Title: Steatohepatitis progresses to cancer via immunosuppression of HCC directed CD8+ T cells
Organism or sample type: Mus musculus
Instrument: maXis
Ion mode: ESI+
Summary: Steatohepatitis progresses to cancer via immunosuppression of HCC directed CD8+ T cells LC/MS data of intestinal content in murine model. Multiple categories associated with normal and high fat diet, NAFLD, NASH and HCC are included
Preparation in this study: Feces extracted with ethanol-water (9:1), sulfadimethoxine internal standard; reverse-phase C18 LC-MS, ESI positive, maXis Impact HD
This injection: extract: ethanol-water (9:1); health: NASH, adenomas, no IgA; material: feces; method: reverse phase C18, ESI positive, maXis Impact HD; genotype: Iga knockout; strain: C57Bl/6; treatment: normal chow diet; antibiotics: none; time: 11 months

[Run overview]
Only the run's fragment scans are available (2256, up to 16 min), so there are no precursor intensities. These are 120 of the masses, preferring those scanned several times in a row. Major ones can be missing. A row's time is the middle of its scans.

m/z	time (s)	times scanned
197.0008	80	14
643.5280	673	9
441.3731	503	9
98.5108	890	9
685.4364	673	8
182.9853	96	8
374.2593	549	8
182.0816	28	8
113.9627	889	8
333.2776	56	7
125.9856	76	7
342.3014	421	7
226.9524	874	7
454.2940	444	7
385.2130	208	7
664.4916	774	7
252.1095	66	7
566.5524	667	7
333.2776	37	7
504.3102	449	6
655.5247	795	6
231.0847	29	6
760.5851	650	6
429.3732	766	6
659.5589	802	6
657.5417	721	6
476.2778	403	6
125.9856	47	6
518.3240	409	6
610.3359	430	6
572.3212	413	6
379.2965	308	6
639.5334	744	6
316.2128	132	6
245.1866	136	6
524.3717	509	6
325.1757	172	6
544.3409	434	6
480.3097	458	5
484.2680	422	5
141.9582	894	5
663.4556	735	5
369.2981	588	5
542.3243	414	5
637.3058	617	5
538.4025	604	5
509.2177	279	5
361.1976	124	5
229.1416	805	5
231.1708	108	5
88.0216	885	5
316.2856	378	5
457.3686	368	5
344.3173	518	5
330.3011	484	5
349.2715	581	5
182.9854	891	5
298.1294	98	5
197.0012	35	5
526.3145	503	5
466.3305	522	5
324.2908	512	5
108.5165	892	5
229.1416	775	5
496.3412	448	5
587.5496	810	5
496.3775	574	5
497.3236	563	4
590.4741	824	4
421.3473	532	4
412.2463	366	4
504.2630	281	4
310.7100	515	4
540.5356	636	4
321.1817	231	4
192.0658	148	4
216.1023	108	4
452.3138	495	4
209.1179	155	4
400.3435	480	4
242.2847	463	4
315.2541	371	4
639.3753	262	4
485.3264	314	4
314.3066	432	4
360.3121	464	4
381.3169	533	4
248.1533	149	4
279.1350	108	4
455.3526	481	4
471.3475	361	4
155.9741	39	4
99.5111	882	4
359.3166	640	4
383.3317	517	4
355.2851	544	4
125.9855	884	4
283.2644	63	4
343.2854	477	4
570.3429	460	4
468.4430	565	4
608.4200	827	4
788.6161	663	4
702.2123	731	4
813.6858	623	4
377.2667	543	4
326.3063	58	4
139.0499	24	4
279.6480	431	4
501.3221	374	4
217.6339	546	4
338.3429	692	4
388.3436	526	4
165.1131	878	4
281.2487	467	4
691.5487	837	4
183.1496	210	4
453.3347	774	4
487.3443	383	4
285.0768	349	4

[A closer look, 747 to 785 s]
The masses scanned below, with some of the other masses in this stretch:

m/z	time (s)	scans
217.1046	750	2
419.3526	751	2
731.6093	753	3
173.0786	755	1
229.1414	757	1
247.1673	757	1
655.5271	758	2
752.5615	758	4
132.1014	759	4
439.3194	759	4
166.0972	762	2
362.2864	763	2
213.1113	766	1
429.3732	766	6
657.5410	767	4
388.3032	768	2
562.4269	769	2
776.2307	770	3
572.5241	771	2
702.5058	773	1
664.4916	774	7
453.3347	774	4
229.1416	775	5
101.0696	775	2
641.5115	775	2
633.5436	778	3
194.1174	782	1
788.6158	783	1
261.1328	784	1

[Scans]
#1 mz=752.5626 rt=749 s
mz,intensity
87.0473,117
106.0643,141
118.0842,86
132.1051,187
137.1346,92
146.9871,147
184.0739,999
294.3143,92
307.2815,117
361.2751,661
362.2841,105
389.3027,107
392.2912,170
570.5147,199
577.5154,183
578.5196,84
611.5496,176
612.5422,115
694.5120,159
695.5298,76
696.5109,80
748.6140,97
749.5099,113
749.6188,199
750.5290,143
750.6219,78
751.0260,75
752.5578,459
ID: Tentative composition C43H79NO7P+. Estimated probability 0.58. Likely class: Glycerophospholipids.
Assigned peaks:
  106.0643: C7H8N+
  184.0739: C5H15NO4P+
  294.3143: C20H40N+
  361.2751: C23H37O3+
  389.3027: C25H41O3+
  392.2912: C20H43NO4P+
  577.5154: C37H69O4+ loss of C6H10NO3P
  611.5496: C38H76O3P+ loss of C5H3NO4
  694.5120: C40H73NO6P+ loss of C3H6O
  752.5578: C43H79NO7P+ (precursor)

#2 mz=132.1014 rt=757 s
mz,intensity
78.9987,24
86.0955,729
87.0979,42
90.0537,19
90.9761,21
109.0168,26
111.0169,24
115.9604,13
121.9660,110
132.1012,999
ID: [M+H]+ of C6H13NO2; a weak lead is Leucine, CC(C)CC(N)C(=O)O or something close to it. Estimated probability 0.59. Likely class: Carboxylic acids and derivatives. A better scan would help confirm this.
Assigned peaks:
  86.0955: C5H12N+ loss of CH2O2
  132.1012: C6H14NO2+ (precursor)

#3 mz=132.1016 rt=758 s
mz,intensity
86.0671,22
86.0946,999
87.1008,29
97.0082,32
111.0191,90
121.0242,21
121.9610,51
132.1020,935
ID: Tentative composition C6H14NO2+. A better scan would help confirm this.

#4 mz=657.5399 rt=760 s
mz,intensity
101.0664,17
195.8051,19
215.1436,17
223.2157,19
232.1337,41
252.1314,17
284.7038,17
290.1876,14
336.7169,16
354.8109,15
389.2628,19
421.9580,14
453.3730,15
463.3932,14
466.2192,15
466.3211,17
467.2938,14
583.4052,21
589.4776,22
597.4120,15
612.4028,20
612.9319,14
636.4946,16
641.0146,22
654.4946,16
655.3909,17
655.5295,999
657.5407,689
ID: Tentative composition C40H74NaO5+. A better scan would help confirm this.

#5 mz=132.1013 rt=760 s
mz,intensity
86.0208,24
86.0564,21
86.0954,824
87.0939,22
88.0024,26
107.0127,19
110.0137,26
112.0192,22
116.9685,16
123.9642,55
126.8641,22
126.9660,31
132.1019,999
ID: [M+H]+ of C6H13NO2; a weak lead is Leucine, CC(C)CC(N)C(=O)O or something close to it. Estimated probability 0.50. Likely class: Carboxylic acids and derivatives.
Assigned peaks:
  86.0954: C5H12N+ loss of CH2O2
  132.1019: C6H14NO2+ (precursor)

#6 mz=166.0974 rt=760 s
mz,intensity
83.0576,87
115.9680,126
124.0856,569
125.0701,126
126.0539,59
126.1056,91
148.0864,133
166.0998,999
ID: Precursor loses H2O to 148.0864, C2H2O to 124.0856. By mass alone: 148.0864 C8H10N3+. No formula scored well. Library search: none.

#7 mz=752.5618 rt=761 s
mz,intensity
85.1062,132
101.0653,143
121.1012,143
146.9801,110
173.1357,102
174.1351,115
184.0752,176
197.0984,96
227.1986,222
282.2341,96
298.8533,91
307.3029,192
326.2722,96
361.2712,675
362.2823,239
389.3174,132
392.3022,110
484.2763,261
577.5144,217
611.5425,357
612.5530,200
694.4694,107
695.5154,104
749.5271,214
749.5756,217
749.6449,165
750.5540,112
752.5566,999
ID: Tentative composition C43H79NO7P+.

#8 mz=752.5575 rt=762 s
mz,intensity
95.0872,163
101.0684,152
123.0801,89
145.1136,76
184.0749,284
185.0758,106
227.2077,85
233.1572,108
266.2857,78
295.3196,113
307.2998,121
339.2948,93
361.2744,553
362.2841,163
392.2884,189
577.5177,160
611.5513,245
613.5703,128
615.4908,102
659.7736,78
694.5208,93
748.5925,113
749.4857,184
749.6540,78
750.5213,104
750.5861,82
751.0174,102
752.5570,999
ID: Tentative composition C43H79NO7P+. Estimated probability 0.75. Likely class: Glycerophospholipids.
Assigned peaks:
  123.0801: C8H11O+
  184.0749: C12H10NO+
  266.2857: C18H36N+
  307.2998: C21H39O+
  361.2744: C23H37O3+
  577.5177: C37H69O4+ loss of C6H10NO3P
  611.5513: C38H76O3P+ loss of C5H3NO4
  615.4908: C39H68O3P+ loss of C4H11NO4
  694.5208: C40H73NO6P+ loss of C3H6O
  752.5570: C43H79NO7P+ (precursor)

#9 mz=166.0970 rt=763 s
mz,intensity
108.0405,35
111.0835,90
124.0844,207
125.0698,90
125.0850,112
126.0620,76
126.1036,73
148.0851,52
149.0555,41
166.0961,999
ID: Composition C8H12N3O+; not identified further. A better scan would help confirm this.

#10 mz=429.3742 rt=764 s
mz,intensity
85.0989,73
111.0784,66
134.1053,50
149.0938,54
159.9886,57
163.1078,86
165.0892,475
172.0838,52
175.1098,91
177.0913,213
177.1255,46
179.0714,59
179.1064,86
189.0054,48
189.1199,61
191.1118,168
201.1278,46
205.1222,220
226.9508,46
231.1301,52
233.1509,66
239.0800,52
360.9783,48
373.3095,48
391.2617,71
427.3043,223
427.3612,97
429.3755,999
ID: Composition C29H49O2+; not identified further.

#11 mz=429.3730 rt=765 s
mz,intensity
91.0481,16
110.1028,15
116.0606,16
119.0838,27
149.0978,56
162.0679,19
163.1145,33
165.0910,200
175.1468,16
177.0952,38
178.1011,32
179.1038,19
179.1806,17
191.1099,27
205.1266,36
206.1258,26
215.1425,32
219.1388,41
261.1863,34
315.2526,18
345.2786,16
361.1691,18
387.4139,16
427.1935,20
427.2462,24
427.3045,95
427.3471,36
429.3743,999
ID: Composition C29H49O2+; not identified further.

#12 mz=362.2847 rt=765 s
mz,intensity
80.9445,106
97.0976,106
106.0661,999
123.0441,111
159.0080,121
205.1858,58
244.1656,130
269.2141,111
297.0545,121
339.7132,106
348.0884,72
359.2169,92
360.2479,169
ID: By mass alone: 106.0661 C7H8N+. Ranked ion formulas (unconfirmed): C26H36N+ 0.21. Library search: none.

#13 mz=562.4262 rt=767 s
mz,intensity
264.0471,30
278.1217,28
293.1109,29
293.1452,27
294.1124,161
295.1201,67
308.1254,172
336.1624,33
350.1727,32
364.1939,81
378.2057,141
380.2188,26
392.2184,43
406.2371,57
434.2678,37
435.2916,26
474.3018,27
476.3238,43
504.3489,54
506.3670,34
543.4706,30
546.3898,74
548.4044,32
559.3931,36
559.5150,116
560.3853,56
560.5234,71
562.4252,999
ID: Ranked ion formulas (unconfirmed): C30H61NO6P+ 0.11. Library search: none.

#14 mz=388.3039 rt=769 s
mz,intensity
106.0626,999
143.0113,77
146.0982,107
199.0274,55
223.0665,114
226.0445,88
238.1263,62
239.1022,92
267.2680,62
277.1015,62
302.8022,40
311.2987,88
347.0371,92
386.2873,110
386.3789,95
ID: Ranked ion formulas (unconfirmed): C21H42NO5+ 0.09. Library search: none.

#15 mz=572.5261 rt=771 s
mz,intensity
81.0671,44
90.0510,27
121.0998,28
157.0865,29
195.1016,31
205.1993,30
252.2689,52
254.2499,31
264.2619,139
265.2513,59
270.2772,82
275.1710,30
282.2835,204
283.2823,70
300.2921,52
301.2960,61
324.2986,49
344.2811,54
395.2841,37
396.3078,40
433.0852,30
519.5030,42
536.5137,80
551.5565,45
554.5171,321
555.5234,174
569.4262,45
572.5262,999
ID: Likely formula C34H69NO5 ([M+H]+, ion C34H70NO5+). Estimated probability 0.75. Likely class: Sphingolipids.
Assigned peaks:
  157.0865: C8H13O3+
  195.1016: C11H15O3+
  252.2689: C17H34N+
  265.2513: C18H33O+
  270.2772: C17H36NO+
  344.2811: C19H38NO4+
  554.5171: C34H68NO4+ loss of H2O
  572.5262: C34H70NO5+ (precursor)

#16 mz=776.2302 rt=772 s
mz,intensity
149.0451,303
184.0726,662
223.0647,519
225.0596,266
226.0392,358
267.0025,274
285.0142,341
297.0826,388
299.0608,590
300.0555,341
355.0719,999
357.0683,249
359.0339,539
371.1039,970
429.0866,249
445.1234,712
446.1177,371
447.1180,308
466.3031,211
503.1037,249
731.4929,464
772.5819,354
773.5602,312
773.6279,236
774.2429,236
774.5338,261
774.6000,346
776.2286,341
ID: Reads as siloxane background ion. A better scan would help confirm this. Estimated probability 0.93.

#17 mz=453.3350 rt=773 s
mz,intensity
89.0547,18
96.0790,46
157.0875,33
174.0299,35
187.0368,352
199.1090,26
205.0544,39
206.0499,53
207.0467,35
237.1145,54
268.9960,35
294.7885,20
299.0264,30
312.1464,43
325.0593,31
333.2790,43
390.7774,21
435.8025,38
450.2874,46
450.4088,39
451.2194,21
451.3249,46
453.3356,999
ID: Tentative composition C30H45O3+. A better scan would help confirm this.

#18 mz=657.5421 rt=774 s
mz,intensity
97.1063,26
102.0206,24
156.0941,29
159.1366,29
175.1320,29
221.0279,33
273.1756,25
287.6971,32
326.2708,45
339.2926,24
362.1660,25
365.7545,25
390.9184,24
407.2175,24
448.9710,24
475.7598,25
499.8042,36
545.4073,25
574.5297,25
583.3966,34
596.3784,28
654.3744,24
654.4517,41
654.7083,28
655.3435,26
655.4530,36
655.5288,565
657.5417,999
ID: Tentative composition C40H74NaO5+. A better scan would help confirm this.

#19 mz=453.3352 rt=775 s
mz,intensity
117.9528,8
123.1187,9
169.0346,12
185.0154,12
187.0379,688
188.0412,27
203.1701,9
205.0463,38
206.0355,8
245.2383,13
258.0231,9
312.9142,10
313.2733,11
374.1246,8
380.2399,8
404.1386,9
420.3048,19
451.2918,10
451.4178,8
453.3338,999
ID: Tentative composition C30H45O3+. A better scan would help confirm this. Estimated probability 0.75.
Assigned peaks:
  187.0379: C11H7O3+
  453.3338: C30H45O3+ (precursor)

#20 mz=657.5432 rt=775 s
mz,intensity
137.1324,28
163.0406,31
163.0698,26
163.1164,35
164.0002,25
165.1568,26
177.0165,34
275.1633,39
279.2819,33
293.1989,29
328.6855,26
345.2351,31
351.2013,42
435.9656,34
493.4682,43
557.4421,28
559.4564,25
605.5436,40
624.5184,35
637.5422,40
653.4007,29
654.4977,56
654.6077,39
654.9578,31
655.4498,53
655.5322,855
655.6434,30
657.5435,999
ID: Tentative composition C40H74NaO5+. A better scan would help confirm this.

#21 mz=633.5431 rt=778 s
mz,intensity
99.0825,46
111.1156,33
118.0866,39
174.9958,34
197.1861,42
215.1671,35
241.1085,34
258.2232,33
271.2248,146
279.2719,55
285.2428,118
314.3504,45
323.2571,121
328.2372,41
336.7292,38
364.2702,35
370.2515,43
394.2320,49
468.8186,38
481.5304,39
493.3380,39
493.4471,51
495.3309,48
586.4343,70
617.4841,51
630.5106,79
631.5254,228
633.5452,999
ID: By mass alone: 118.0866 C5H12NO2+. No formula scored well. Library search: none.

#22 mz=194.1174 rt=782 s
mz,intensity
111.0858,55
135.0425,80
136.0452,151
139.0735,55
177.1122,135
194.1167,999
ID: Tentative composition C11H16NO2+.

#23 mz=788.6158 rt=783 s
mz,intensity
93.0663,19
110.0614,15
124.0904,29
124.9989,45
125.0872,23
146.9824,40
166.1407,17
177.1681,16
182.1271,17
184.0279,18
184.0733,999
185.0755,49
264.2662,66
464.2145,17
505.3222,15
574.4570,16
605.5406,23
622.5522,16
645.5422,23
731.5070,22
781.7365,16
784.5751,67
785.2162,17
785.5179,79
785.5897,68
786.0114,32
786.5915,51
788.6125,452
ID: Likely formula C44H86NO8P ([M+H]+, ion C44H87NO8P+). Estimated probability 0.98. Likely class: Glycerophospholipids.
Assigned peaks:
  124.9989: C2H6O4P+
  184.0733: C5H15NO4P+
  788.6125: C44H87NO8P+ (precursor)

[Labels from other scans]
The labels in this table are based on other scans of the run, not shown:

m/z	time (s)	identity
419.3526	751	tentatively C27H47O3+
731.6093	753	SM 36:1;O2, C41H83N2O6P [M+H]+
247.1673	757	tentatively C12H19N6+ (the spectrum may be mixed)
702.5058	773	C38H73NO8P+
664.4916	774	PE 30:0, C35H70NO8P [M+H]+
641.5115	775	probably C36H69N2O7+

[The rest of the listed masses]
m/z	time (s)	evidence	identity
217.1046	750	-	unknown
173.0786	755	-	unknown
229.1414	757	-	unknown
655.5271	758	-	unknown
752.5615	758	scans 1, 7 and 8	tentatively C43H79NO7P+
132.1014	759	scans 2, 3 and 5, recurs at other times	tentatively Leucine or an isomer, C6H13NO2 [M+H]+ (perhaps background, or a peak's tail)
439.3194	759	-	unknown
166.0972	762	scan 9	probably C8H12N3O+
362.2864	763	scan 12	unknown
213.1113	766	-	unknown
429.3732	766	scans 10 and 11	probably C29H49O2+
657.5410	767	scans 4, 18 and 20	tentatively C40H74NaO5+
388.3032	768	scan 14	unknown
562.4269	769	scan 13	unknown
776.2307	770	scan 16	probably a siloxane background ion
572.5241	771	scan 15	probably C34H69NO5 [M+H]+
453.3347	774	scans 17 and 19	tentatively C30H45O3+
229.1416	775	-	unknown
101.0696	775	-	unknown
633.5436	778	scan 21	unknown
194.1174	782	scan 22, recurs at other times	tentatively C11H16NO2+ (perhaps background, or a peak's tail)
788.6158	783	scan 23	probably C44H86NO8P [M+H]+
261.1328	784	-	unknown